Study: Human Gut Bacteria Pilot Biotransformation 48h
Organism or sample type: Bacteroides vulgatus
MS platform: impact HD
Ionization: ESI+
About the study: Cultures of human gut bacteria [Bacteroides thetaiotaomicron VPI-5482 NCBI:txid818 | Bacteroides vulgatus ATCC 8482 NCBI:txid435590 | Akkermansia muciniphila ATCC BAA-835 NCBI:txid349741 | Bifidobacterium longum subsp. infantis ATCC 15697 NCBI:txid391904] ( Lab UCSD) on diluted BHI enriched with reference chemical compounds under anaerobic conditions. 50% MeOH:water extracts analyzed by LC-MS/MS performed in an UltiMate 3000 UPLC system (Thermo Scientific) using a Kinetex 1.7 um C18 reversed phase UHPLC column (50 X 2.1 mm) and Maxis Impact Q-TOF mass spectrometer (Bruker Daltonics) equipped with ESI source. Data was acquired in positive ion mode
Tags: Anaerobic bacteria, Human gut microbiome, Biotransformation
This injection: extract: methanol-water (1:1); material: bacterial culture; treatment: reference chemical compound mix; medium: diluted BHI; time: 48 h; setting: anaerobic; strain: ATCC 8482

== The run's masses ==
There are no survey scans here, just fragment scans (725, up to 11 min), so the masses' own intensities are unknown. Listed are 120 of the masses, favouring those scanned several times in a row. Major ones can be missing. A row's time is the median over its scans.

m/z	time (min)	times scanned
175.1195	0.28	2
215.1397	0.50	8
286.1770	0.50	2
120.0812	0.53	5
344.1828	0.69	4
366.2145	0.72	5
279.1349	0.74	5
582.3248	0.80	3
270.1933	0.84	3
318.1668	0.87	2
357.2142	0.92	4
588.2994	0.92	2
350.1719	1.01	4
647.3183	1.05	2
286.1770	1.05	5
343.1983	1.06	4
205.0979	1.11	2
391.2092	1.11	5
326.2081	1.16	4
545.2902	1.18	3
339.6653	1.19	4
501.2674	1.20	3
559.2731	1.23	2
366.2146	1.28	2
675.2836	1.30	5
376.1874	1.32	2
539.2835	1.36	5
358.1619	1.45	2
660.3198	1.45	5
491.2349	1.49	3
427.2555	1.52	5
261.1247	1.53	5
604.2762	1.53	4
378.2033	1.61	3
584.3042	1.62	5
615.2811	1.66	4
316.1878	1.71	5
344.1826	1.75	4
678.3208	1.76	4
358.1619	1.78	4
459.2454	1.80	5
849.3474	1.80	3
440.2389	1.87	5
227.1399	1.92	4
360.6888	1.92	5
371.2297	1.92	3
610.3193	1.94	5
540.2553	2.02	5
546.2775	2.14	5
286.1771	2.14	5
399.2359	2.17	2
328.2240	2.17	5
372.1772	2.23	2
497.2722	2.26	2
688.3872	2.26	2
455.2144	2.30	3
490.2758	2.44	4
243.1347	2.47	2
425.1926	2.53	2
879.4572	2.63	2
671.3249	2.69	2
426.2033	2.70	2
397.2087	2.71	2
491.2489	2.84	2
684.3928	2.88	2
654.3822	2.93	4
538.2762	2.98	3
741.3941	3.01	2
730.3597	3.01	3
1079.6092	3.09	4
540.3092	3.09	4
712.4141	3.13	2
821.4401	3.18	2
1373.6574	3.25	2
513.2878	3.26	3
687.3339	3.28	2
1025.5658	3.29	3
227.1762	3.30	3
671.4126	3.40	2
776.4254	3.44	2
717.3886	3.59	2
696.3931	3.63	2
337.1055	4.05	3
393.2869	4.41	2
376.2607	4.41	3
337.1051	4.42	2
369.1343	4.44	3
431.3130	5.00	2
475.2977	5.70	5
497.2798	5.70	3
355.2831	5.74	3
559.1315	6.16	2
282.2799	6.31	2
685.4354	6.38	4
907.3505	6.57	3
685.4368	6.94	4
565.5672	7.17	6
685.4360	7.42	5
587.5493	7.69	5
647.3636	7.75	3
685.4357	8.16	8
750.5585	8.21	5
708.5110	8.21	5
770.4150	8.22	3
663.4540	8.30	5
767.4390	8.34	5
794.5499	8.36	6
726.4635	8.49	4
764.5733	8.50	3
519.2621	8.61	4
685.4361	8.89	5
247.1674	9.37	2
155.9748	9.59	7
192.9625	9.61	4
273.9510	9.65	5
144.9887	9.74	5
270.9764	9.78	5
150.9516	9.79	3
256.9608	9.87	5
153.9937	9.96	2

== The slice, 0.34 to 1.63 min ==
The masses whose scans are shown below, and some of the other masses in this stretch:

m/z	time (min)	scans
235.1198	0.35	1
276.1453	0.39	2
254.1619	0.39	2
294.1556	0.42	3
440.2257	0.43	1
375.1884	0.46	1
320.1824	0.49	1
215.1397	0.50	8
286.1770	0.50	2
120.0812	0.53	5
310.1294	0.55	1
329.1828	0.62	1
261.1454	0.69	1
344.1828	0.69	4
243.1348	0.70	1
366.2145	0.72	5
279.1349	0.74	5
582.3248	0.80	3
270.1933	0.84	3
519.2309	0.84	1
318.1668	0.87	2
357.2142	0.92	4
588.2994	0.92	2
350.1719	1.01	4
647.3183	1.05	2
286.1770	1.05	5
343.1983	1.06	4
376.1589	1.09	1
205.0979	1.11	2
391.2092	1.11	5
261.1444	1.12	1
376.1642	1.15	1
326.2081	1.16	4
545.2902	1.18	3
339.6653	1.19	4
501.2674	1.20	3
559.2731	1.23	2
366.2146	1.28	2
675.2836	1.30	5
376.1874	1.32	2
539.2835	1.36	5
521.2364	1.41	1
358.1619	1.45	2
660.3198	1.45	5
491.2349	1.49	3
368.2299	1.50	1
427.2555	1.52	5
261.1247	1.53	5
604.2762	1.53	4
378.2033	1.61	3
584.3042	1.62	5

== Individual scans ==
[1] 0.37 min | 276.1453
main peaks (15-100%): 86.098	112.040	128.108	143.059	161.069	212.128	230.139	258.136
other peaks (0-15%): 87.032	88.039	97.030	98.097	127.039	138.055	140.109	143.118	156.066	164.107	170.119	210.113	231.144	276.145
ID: The ion is C12H22NO6+. Likely class: Carboxylic acids and derivatives.
Peak assignments:
  m/z 276.145 C12H22NO6+ (precursor)
  m/z 258.136 C12H20NO5+ (loss of H2O)
  m/z 230.139 C11H20NO4+ (loss of CH2O2)
  m/z 212.128 C11H18NO3+ (loss of CH2O2 + H2O)
  m/z 210.113 C11H16NO3+
  m/z 170.119 C9H16NO2+
  m/z 164.107 C10H14NO+
  m/z 156.066 C7H10NO3+
  m/z 140.109 C8H14NO+
  m/z 138.055 C7H8NO2+
  m/z 128.108 C7H14NO+
  m/z 127.039 C6H7O3+
  m/z 112.040 C5H6NO2+
  m/z 98.097 C6H12N+
  m/z 97.030 C5H5O2+
  m/z 88.039 C3H6NO2+
  m/z 86.098 C5H12N+

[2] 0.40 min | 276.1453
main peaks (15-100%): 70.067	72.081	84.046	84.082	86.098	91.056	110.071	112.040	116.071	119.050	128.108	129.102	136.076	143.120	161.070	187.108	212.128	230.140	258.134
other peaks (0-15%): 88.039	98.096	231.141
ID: The ion is C12H22NO6+. Likely class: Carboxylic acids and derivatives. A better scan would help confirm this.
Possible structures for C12H23NO7 [M+H-H2O]+ (probability):
  39% CC(C)CC(NC(C=O)C(O)C(O)C(O)CO)C(=O)O
  5% CC(C)CC(NCC(=O)C(O)C(O)C(O)CO)C(=O)O
  56% other
Peak assignments:
  m/z 258.134 C12H20NO5+ (loss of H2O)
  m/z 230.140 C11H20NO4+ (loss of CH2O2)
  m/z 136.076 C8H10NO+
  m/z 128.108 C7H14NO+
  m/z 119.050 C8H7O+
  m/z 116.071 C5H10NO2+
  m/z 112.040 C5H6NO2+
  m/z 98.096 C6H12N+
  m/z 88.039 C3H6NO2+
  m/z 86.098 C5H12N+
  m/z 84.082 C5H10N+
  m/z 72.081 C4H10N+

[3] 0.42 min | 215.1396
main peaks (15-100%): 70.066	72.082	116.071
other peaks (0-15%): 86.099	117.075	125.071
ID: Neutral formula C10H18N2O3 ([M+H]+); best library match Valylproline, SMILES CC(C)C(N)C(=O)N1CCCC1C(=O)O. No standard was run, so an isomer is possible. Compound class: Organic acids and derivatives / Carboxylic acids and derivatives.
Peak assignments:
  m/z 125.071 C6H9N2O+ (loss of C4H10O2)
  m/z 116.071 C5H10NO2+ (loss of C5H9NO)
  m/z 72.082 C4H10N+ valine immonium
  m/z 70.066 C4H8N+ pyrrolinium (proline/pyrrolidine immonium)

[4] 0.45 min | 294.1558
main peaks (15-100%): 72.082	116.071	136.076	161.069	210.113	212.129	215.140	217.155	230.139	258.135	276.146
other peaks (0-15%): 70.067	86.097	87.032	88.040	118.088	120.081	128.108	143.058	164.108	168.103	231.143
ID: C12H24NO7+; most likely C12H23NO7 as [M+H]+. No structure assigned.
Possible structures for C12H23NO7 [M+H]+ (probability):
  7% CCC(C)C(NC(C=O)C(O)C(O)C(O)CO)C(=O)O (in silico)
  6% CC(C)CC(NC(C=O)C(O)C(O)C(O)CO)C(=O)O
  87% other
Peak assignments:
  m/z 276.146 C12H22NO6+ (loss of H2O)
  m/z 258.135 C12H20NO5+ (loss of 2 H2O)
  m/z 230.139 C11H20NO4+ (loss of CH2O2 + H2O)
  m/z 212.129 C11H18NO3+
  m/z 210.113 C11H16NO3+
  m/z 168.103 C9H14NO2+
  m/z 164.108 C10H14NO+
  m/z 136.076 C8H10NO+
  m/z 128.108 C7H14NO+
  m/z 120.081 C8H10N+
  m/z 118.088 C5H12NO2+
  m/z 116.071 C5H10NO2+
  m/z 88.040 C3H6NO2+
  m/z 86.097 C5H12N+
  m/z 72.082 C4H10N+

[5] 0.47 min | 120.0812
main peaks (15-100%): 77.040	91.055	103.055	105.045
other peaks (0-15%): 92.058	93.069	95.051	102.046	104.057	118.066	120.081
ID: The ion is C8H10N+.
Peak assignments:
  m/z 120.081 C8H10N+ (precursor)
  m/z 103.055 C8H7+ (loss of NH3)
  m/z 91.055 C7H7+ (loss of CH3N)

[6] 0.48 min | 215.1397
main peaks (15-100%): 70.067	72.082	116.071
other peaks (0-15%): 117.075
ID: [M+H]+ of Valylproline (C10H18N2O3); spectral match. CC(C)C(N)C(=O)N1CCCC1C(=O)O No standard was run, so an isomer is possible. Compound class: Organic acids and derivatives / Carboxylic acids and derivatives.
Peak assignments:
  m/z 116.071 C5H10NO2+ (loss of C5H9NO)

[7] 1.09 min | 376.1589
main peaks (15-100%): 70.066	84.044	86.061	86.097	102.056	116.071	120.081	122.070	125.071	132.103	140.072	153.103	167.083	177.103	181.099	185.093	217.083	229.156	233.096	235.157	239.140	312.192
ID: Small ions: 140.072 C7H10NO2+, 132.103 C6H14NO2+, 120.081 C8H10N+, 116.071 C5H10NO2+, 86.097 C5H12N+, 86.061 C4H8NO+, 84.044 C4H6NO+, 70.066 C4H8N+. Possible markers: 120.081 (phenylalanine immonium), 86.097 (leucine or isoleucine immonium), 84.044 (glutamate or glutamine fragment).

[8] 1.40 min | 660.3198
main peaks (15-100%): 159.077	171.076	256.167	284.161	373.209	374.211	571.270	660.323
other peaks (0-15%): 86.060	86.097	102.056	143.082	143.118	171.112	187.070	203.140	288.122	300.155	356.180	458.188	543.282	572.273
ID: Tentative composition C27H46N7O12+.
Peak assignments:
  m/z 660.323 C27H46N7O12+ (precursor)
  m/z 356.180 C11H26N5O8+
  m/z 288.122 C12H14N7O2+
  m/z 256.167 C12H22N3O3+
  m/z 203.140 C9H19N2O3+
  m/z 171.076 C7H11N2O3+
  m/z 159.077 C6H11N2O3+
  m/z 143.082 C6H11N2O2+
  m/z 102.056 C4H8NO2+
  m/z 86.097 C5H12N+
  m/z 86.060 C4H8NO+

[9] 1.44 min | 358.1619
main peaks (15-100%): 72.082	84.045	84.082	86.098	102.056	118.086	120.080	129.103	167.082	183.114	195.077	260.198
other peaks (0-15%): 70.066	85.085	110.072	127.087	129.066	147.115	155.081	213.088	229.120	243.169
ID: Formula candidates: C15H24N3O7+ 0.15. Small ions: 129.066 C5H9N2O2+, 102.056 C4H8NO2+, 86.098 C5H12N+, 84.082 C5H10N+, 84.045 C4H6NO+, 70.066 C4H8N+. Possible markers: 86.098 (leucine or isoleucine immonium), 84.082 (lysine or pipecolate immonium), 84.045 (glutamate or glutamine fragment).

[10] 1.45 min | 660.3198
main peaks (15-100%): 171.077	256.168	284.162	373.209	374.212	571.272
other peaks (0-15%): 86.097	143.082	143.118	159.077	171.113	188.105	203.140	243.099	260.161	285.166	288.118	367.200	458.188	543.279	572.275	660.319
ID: Tentative composition C27H46N7O12+.
Peak assignments:
  m/z 660.319 C27H46N7O12+ (precursor)
  m/z 571.272 C24H39N6O10+ (loss of C3H7NO2)
  m/z 543.279 C23H39N6O9+
  m/z 256.168 C12H22N3O3+
  m/z 203.140 C9H19N2O3+
  m/z 188.105 C7H14N3O3+
  m/z 171.113 C8H15N2O2+
  m/z 171.077 C7H11N2O3+
  m/z 159.077 C6H11N2O3+
  m/z 143.118 C7H15N2O+
  m/z 143.082 C6H11N2O2+
  m/z 86.097 C5H12N+

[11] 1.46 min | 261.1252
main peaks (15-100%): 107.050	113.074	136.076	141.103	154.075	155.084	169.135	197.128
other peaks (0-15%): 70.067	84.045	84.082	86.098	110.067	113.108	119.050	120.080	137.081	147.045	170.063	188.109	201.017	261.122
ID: [M+H]+ of C14H16N2O3; probably cyclo(tyrosyl-prolyl), O=C1NC(Cc2ccc(O)cc2)C(=O)N2CCCC12 or a near isomer. Likely class: Carboxylic acids and derivatives. A better scan would help confirm this.
Peak assignments:
  m/z 261.122 C14H17N2O3+ (precursor)
  m/z 188.109 C12H14NO+ (loss of C2H3NO2)
  m/z 154.075 C7H10N2O2+•
  m/z 147.045 C9H7O2+
  m/z 141.103 C7H13N2O+
  m/z 136.076 C8H10NO+
  m/z 119.050 C8H7O+
  m/z 113.108 C6H13N2+
  m/z 107.050 C7H7O+
  m/z 86.098 C5H12N+
  m/z 84.082 C5H10N+
  m/z 84.045 C4H6NO+

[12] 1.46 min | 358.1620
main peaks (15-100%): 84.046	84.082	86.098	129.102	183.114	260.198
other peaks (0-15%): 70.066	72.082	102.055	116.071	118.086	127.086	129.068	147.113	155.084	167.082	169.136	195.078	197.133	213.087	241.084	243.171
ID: Small ions: 147.113 C6H15N2O2+, 118.086 C5H12NO2+, 116.071 C5H10NO2+, 102.055 C4H8NO2+, 86.098 C5H12N+, 84.082 C5H10N+, 70.066 C4H8N+. Possible markers: 86.098 (leucine or isoleucine immonium), 84.082 (lysine or pipecolate immonium).

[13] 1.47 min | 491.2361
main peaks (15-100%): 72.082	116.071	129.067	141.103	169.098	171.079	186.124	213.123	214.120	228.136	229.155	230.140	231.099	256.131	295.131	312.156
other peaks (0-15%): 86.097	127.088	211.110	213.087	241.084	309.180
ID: Small ions: 141.103 C7H13N2O+, 127.088 C6H11N2O+, 116.071 C5H10NO2+, 86.097 C5H12N+, 72.082 C4H10N+.

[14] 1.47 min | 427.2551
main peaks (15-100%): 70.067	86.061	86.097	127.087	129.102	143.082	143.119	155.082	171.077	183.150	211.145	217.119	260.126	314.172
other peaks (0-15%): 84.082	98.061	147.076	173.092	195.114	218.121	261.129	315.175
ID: C20H35N4O6+; most likely C20H34N4O6 as [M+H]+. No structure assigned.
Possible structures for C20H34N4O6 [M+H]+ (probability):
  9% CCC(C)C(N)C(=O)N1CCCC1C(=O)N1CCCC1C(=O)NC(C(=O)O)C(C)O (in silico)
  7% CC(C)CC(N)C(=O)N1CCCC1C(=O)N1CCCC1C(=O)NC(C(=O)O)C(C)O (in silico)
  84% other
Peak assignments:
  m/z 314.172 C14H24N3O5+
  m/z 260.126 C10H18N3O5+
  m/z 217.119 C9H17N2O4+
  m/z 211.145 C11H19N2O2+
  m/z 195.114 C10H15N2O2+
  m/z 183.150 C10H19N2O+
  m/z 173.092 C7H13N2O3+
  m/z 171.077 C7H11N2O3+
  m/z 155.082 C7H11N2O2+
  m/z 147.076 C5H11N2O3+
  m/z 143.119 C7H15N2O+
  m/z 143.082 C6H11N2O2+
  m/z 129.102 C6H13N2O+
  m/z 127.087 C6H11N2O+
  m/z 98.061 C5H8NO+
  m/z 86.097 C5H12N+
  m/z 86.061 C4H8NO+
  m/z 84.082 C5H10N+

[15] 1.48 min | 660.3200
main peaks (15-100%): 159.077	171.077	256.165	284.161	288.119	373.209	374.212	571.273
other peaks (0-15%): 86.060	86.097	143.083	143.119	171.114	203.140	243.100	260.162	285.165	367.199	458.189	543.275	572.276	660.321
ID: Tentative composition C27H46N7O12+.
Peak assignments:
  m/z 660.321 C27H46N7O12+ (precursor)
  m/z 571.273 C24H39N6O10+ (loss of C3H7NO2)
  m/z 458.189 C18H28N5O9+
  m/z 288.119 C11H18N3O6+
  m/z 284.161 C13H22N3O4+
  m/z 203.140 C9H19N2O3+
  m/z 171.114 C8H15N2O2+
  m/z 171.077 C7H11N2O3+
  m/z 159.077 C6H11N2O3+
  m/z 143.119 C7H15N2O+
  m/z 143.083 C6H11N2O2+
  m/z 86.097 C5H12N+
  m/z 86.060 C4H8NO+

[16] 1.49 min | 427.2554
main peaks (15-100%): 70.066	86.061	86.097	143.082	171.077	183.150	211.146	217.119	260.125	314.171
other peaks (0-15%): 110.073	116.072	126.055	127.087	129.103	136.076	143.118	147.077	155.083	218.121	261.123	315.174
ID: C20H35N4O6+; most likely C20H34N4O6 as [M+H]+. No structure assigned.
Possible structures for C20H34N4O6 [M+H]+ (probability):
  9% CCC(C)C(N)C(=O)N1CCCC1C(=O)N1CCCC1C(=O)NC(C(=O)O)C(C)O (in silico)
  7% CC(C)CC(N)C(=O)N1CCCC1C(=O)N1CCCC1C(=O)NC(C(=O)O)C(C)O (in silico)
  84% other
Peak assignments:
  m/z 314.171 C14H24N3O5+
  m/z 260.125 C10H18N3O5+
  m/z 217.119 C9H17N2O4+
  m/z 183.150 C10H19N2O+
  m/z 171.077 C7H11N2O3+
  m/z 155.083 C7H11N2O2+
  m/z 147.077 C5H11N2O3+
  m/z 143.118 C7H15N2O+
  m/z 143.082 C6H11N2O2+
  m/z 136.076 C8H10NO+
  m/z 129.103 C6H13N2O+
  m/z 127.087 C6H11N2O+
  m/z 126.055 C6H8NO2+
  m/z 116.072 C5H10NO2+
  m/z 110.073 C5H8N3+
  m/z 86.097 C5H12N+
  m/z 86.061 C4H8NO+
  m/z 70.066 C4H8N+

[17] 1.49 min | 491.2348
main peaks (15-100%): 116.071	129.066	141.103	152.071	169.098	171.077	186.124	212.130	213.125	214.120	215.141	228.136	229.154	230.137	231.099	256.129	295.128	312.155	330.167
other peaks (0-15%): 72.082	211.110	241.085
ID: Small ions: 171.077 C7H11N2O3+, 141.103 C7H13N2O+, 129.066 C5H9N2O2+, 116.071 C5H10NO2+, 72.082 C4H10N+.

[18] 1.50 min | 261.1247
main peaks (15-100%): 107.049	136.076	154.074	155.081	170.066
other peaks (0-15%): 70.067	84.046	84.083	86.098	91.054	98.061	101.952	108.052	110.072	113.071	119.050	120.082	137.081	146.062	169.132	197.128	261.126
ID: [M+H]+ of C14H16N2O3; probably cyclo(tyrosyl-prolyl), O=C1NC(Cc2ccc(O)cc2)C(=O)N2CCCC12 or a near isomer. Likely class: Carboxylic acids and derivatives. A better scan would help confirm this.
Peak assignments:
  m/z 261.126 C14H17N2O3+ (precursor)
  m/z 154.074 C7H10N2O2+•
  m/z 136.076 C8H10NO+
  m/z 120.082 C8H10N+
  m/z 119.050 C8H7O+
  m/z 113.071 C5H9N2O+
  m/z 107.049 C7H7O+
  m/z 98.061 C5H8NO+

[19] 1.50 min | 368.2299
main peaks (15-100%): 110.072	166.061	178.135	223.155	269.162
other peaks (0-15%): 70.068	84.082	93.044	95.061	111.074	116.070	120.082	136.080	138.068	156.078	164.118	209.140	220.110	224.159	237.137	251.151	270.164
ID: Tentatively CC(C)CC(NC(=O)C(N)Cc1cnc[nH]1)C(=O)NC(C(=O)O)C(C)C or a related isomer (C17H29N5O4, [M+H]+).
Peak assignments:
  m/z 269.162 C12H21N4O3+ (loss of C5H9NO)
  m/z 251.151 C12H19N4O2+
  m/z 220.110 C11H14N3O2+
  m/z 209.140 C10H17N4O+
  m/z 178.135 C10H16N3+
  m/z 166.061 C7H8N3O2+
  m/z 164.118 C9H14N3+
  m/z 156.078 C6H10N3O2+
  m/z 138.068 C6H8N3O+
  m/z 110.072 C5H8N3+
  m/z 93.044 C5H5N2+

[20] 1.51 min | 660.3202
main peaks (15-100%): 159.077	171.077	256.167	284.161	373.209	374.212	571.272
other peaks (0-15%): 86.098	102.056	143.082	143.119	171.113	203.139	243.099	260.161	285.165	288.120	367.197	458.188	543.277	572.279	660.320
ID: Tentative composition C27H46N7O12+.
Peak assignments:
  m/z 660.320 C27H46N7O12+ (precursor)
  m/z 571.272 C24H39N6O10+ (loss of C3H7NO2)
  m/z 288.120 C11H18N3O6+
  m/z 284.161 C13H22N3O4+
  m/z 256.167 C12H22N3O3+
  m/z 203.139 C9H19N2O3+
  m/z 171.113 C8H15N2O2+
  m/z 171.077 C7H11N2O3+
  m/z 159.077 C6H11N2O3+
  m/z 143.119 C7H15N2O+
  m/z 143.082 C6H11N2O2+
  m/z 102.056 C4H8NO2+

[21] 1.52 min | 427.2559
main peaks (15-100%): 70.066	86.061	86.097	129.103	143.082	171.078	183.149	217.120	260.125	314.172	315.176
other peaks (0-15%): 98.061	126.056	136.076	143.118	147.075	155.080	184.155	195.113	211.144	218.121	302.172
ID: C20H35N4O6+; most likely C20H34N4O6 as [M+H]+. No structure assigned.
Possible structures for C20H34N4O6 [M+H]+ (probability):
  9% CCC(C)C(N)C(=O)N1CCCC1C(=O)N1CCCC1C(=O)NC(C(=O)O)C(C)O (in silico)
  7% CC(C)CC(N)C(=O)N1CCCC1C(=O)N1CCCC1C(=O)NC(C(=O)O)C(C)O (in silico)
  84% other
Peak assignments:
  m/z 314.172 C14H24N3O5+
  m/z 302.172 C13H24N3O5+
  m/z 260.125 C10H18N3O5+
  m/z 217.120 C9H17N2O4+
  m/z 195.113 C10H15N2O2+
  m/z 183.149 C10H19N2O+
  m/z 171.078 C7H11N2O3+
  m/z 143.118 C7H15N2O+
  m/z 143.082 C6H11N2O2+
  m/z 136.076 C8H10NO+
  m/z 129.103 C6H13N2O+
  m/z 126.056 C6H8NO2+
  m/z 98.061 C5H8NO+
  m/z 86.097 C5H12N+
  m/z 86.061 C4H8NO+

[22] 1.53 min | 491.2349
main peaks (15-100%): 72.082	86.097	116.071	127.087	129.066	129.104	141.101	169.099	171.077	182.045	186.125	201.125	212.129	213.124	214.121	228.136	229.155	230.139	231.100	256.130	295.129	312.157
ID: Small ions: 171.077 C7H11N2O3+, 129.104 C6H13N2O+, 129.066 C5H9N2O2+, 116.071 C5H10NO2+, 86.097 C5H12N+. Possible markers: 86.097 (leucine or isoleucine immonium).

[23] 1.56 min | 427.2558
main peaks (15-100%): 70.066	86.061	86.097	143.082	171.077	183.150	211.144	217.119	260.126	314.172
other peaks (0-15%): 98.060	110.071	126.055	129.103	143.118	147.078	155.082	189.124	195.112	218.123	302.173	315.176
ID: C20H35N4O6+; most likely C20H34N4O6 as [M+H]+. No structure assigned.
Possible structures for C20H34N4O6 [M+H]+ (probability):
  9% CCC(C)C(N)C(=O)N1CCCC1C(=O)N1CCCC1C(=O)NC(C(=O)O)C(C)O (in silico)
  7% CC(C)CC(N)C(=O)N1CCCC1C(=O)N1CCCC1C(=O)NC(C(=O)O)C(C)O (in silico)
  84% other
Peak assignments:
  m/z 314.172 C14H24N3O5+
  m/z 302.173 C13H24N3O5+
  m/z 260.126 C10H18N3O5+
  m/z 217.119 C9H17N2O4+
  m/z 211.144 C11H19N2O2+
  m/z 189.124 C8H17N2O3+
  m/z 183.150 C10H19N2O+
  m/z 171.077 C7H11N2O3+
  m/z 155.082 C7H11N2O2+
  m/z 143.118 C7H15N2O+
  m/z 143.082 C6H11N2O2+
  m/z 129.103 C6H13N2O+
  m/z 126.055 C6H8NO2+
  m/z 110.071 C5H8N3+
  m/z 98.060 C5H8NO+
  m/z 86.097 C5H12N+
  m/z 86.061 C4H8NO+
  m/z 70.066 C4H8N+

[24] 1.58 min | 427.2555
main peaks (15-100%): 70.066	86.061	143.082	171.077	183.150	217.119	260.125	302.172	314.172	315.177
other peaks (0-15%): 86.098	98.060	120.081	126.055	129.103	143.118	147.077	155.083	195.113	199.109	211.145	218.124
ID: C20H35N4O6+; most likely C20H34N4O6 as [M+H]+. No structure assigned.
Possible structures for C20H34N4O6 [M+H]+ (probability):
  9% CCC(C)C(N)C(=O)N1CCCC1C(=O)N1CCCC1C(=O)NC(C(=O)O)C(C)O (in silico)
  7% CC(C)CC(N)C(=O)N1CCCC1C(=O)N1CCCC1C(=O)NC(C(=O)O)C(C)O (in silico)
  84% other
Peak assignments:
  m/z 314.172 C14H24N3O5+
  m/z 302.172 C13H24N3O5+
  m/z 260.125 C10H18N3O5+
  m/z 217.119 C9H17N2O4+
  m/z 211.145 C11H19N2O2+
  m/z 199.109 C9H15N2O3+
  m/z 195.113 C10H15N2O2+
  m/z 183.150 C10H19N2O+
  m/z 171.077 C7H11N2O3+
  m/z 155.083 C7H11N2O2+
  m/z 147.077 C5H11N2O3+
  m/z 143.118 C7H15N2O+
  m/z 143.082 C6H11N2O2+
  m/z 129.103 C6H13N2O+
  m/z 126.055 C6H8NO2+
  m/z 120.081 C8H10N+
  m/z 98.060 C5H8NO+
  m/z 86.098 C5H12N+
  m/z 86.061 C4H8NO+
  m/z 70.066 C4H8N+

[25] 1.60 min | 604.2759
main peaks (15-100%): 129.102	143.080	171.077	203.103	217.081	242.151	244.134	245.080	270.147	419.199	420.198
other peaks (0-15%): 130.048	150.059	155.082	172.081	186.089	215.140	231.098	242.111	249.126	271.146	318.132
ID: C24H42N7O9S+; most likely C24H41N7O9S as [M+H]+. No structure assigned. Likely class: Carboxylic acids and derivatives. A better scan would help confirm this.
Possible structures for C24H41N7O9S [M+H]+ (probability):
  15% CSCCC(NC(=O)C(NC(=O)CNC(=O)C1CC(O)CN1C(=O)C(CCC(N)=O)NC(=O)CN)C(C)C)C(=O)O (in silico)
  85% other
Peak assignments:
  m/z 419.199 C17H31N4O6S+
  m/z 271.146 C16H19N2O2+
  m/z 242.151 C11H20N3O3+
  m/z 242.111 C5H16N5O6+
  m/z 231.098 C9H15N2O5+
  m/z 215.140 C10H19N2O3+
  m/z 203.103 C8H15N2O4+
  m/z 186.089 C7H12N3O3+
  m/z 171.077 C7H11N2O3+
  m/z 155.082 C7H11N2O2+
  m/z 150.059 C5H12NO2S+

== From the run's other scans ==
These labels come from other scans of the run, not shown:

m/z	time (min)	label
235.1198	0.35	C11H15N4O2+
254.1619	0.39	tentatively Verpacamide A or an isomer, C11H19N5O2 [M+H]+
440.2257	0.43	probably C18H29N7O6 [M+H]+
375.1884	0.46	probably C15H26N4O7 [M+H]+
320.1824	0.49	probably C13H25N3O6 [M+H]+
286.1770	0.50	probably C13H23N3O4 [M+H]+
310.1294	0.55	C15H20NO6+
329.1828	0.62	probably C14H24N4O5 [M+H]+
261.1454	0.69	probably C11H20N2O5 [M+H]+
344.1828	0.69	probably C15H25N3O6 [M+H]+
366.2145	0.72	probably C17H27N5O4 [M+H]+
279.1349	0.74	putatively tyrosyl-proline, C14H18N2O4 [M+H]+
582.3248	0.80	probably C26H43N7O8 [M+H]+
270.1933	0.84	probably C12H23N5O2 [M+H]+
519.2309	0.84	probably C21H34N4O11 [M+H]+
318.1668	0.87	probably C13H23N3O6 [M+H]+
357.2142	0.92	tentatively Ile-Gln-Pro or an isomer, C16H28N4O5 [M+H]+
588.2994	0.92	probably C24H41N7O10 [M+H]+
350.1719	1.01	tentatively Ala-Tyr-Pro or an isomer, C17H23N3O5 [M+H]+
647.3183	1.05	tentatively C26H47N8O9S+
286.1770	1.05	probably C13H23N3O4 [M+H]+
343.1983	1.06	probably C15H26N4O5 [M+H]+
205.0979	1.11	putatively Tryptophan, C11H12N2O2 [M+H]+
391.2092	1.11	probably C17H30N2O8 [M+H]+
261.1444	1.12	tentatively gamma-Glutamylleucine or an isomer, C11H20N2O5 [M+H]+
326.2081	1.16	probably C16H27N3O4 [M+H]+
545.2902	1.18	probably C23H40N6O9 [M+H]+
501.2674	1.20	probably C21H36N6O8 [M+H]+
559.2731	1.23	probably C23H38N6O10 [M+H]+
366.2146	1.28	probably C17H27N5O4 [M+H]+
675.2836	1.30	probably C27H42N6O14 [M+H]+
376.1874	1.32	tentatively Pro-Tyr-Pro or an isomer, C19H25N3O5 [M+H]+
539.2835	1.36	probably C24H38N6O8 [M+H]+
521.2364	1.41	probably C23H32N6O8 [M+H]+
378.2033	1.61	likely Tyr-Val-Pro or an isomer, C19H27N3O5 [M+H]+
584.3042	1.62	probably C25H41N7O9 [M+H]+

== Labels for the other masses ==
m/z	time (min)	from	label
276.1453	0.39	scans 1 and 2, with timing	probably [M+H-H2O]+ of the molecule that gives 294.1556 (C12H23NO7)
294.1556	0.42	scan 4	probably C12H23NO7 [M+H]+
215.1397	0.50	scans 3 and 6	putatively Valylproline, C10H18N2O3 [M+H]+
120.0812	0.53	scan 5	C8H10N+
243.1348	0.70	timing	probably [M+H-H2O]+ of the molecule that gives 261.1454 (C11H20N2O5)
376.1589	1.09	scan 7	no label
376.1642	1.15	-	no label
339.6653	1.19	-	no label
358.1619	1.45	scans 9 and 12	no label
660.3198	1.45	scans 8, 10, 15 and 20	tentatively C27H46N7O12+
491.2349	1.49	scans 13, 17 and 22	no label
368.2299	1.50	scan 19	tentatively CC(C)CC(NC(=O)C(N)Cc1cnc[nH]1)C(=O)NC(C(=O)O)C(C)C or an isomer, C17H29N5O4 [M+H]+
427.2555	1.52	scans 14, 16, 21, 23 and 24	probably C20H34N4O6 [M+H]+
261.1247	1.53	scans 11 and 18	likely cyclo(tyrosyl-prolyl) or an isomer, C14H16N2O3 [M+H]+
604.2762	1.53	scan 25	probably C24H41N7O9S [M+H]+

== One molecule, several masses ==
- At 0.42 min, 2 masses probably come from one molecule, C12H23NO7: 294.1556 [M+H]+ and 276.1453 [M+H-H2O]+.
- At 0.69 min, 2 masses probably come from one molecule, C11H20N2O5: 261.1454 [M+H]+ and 243.1348 [M+H-H2O]+.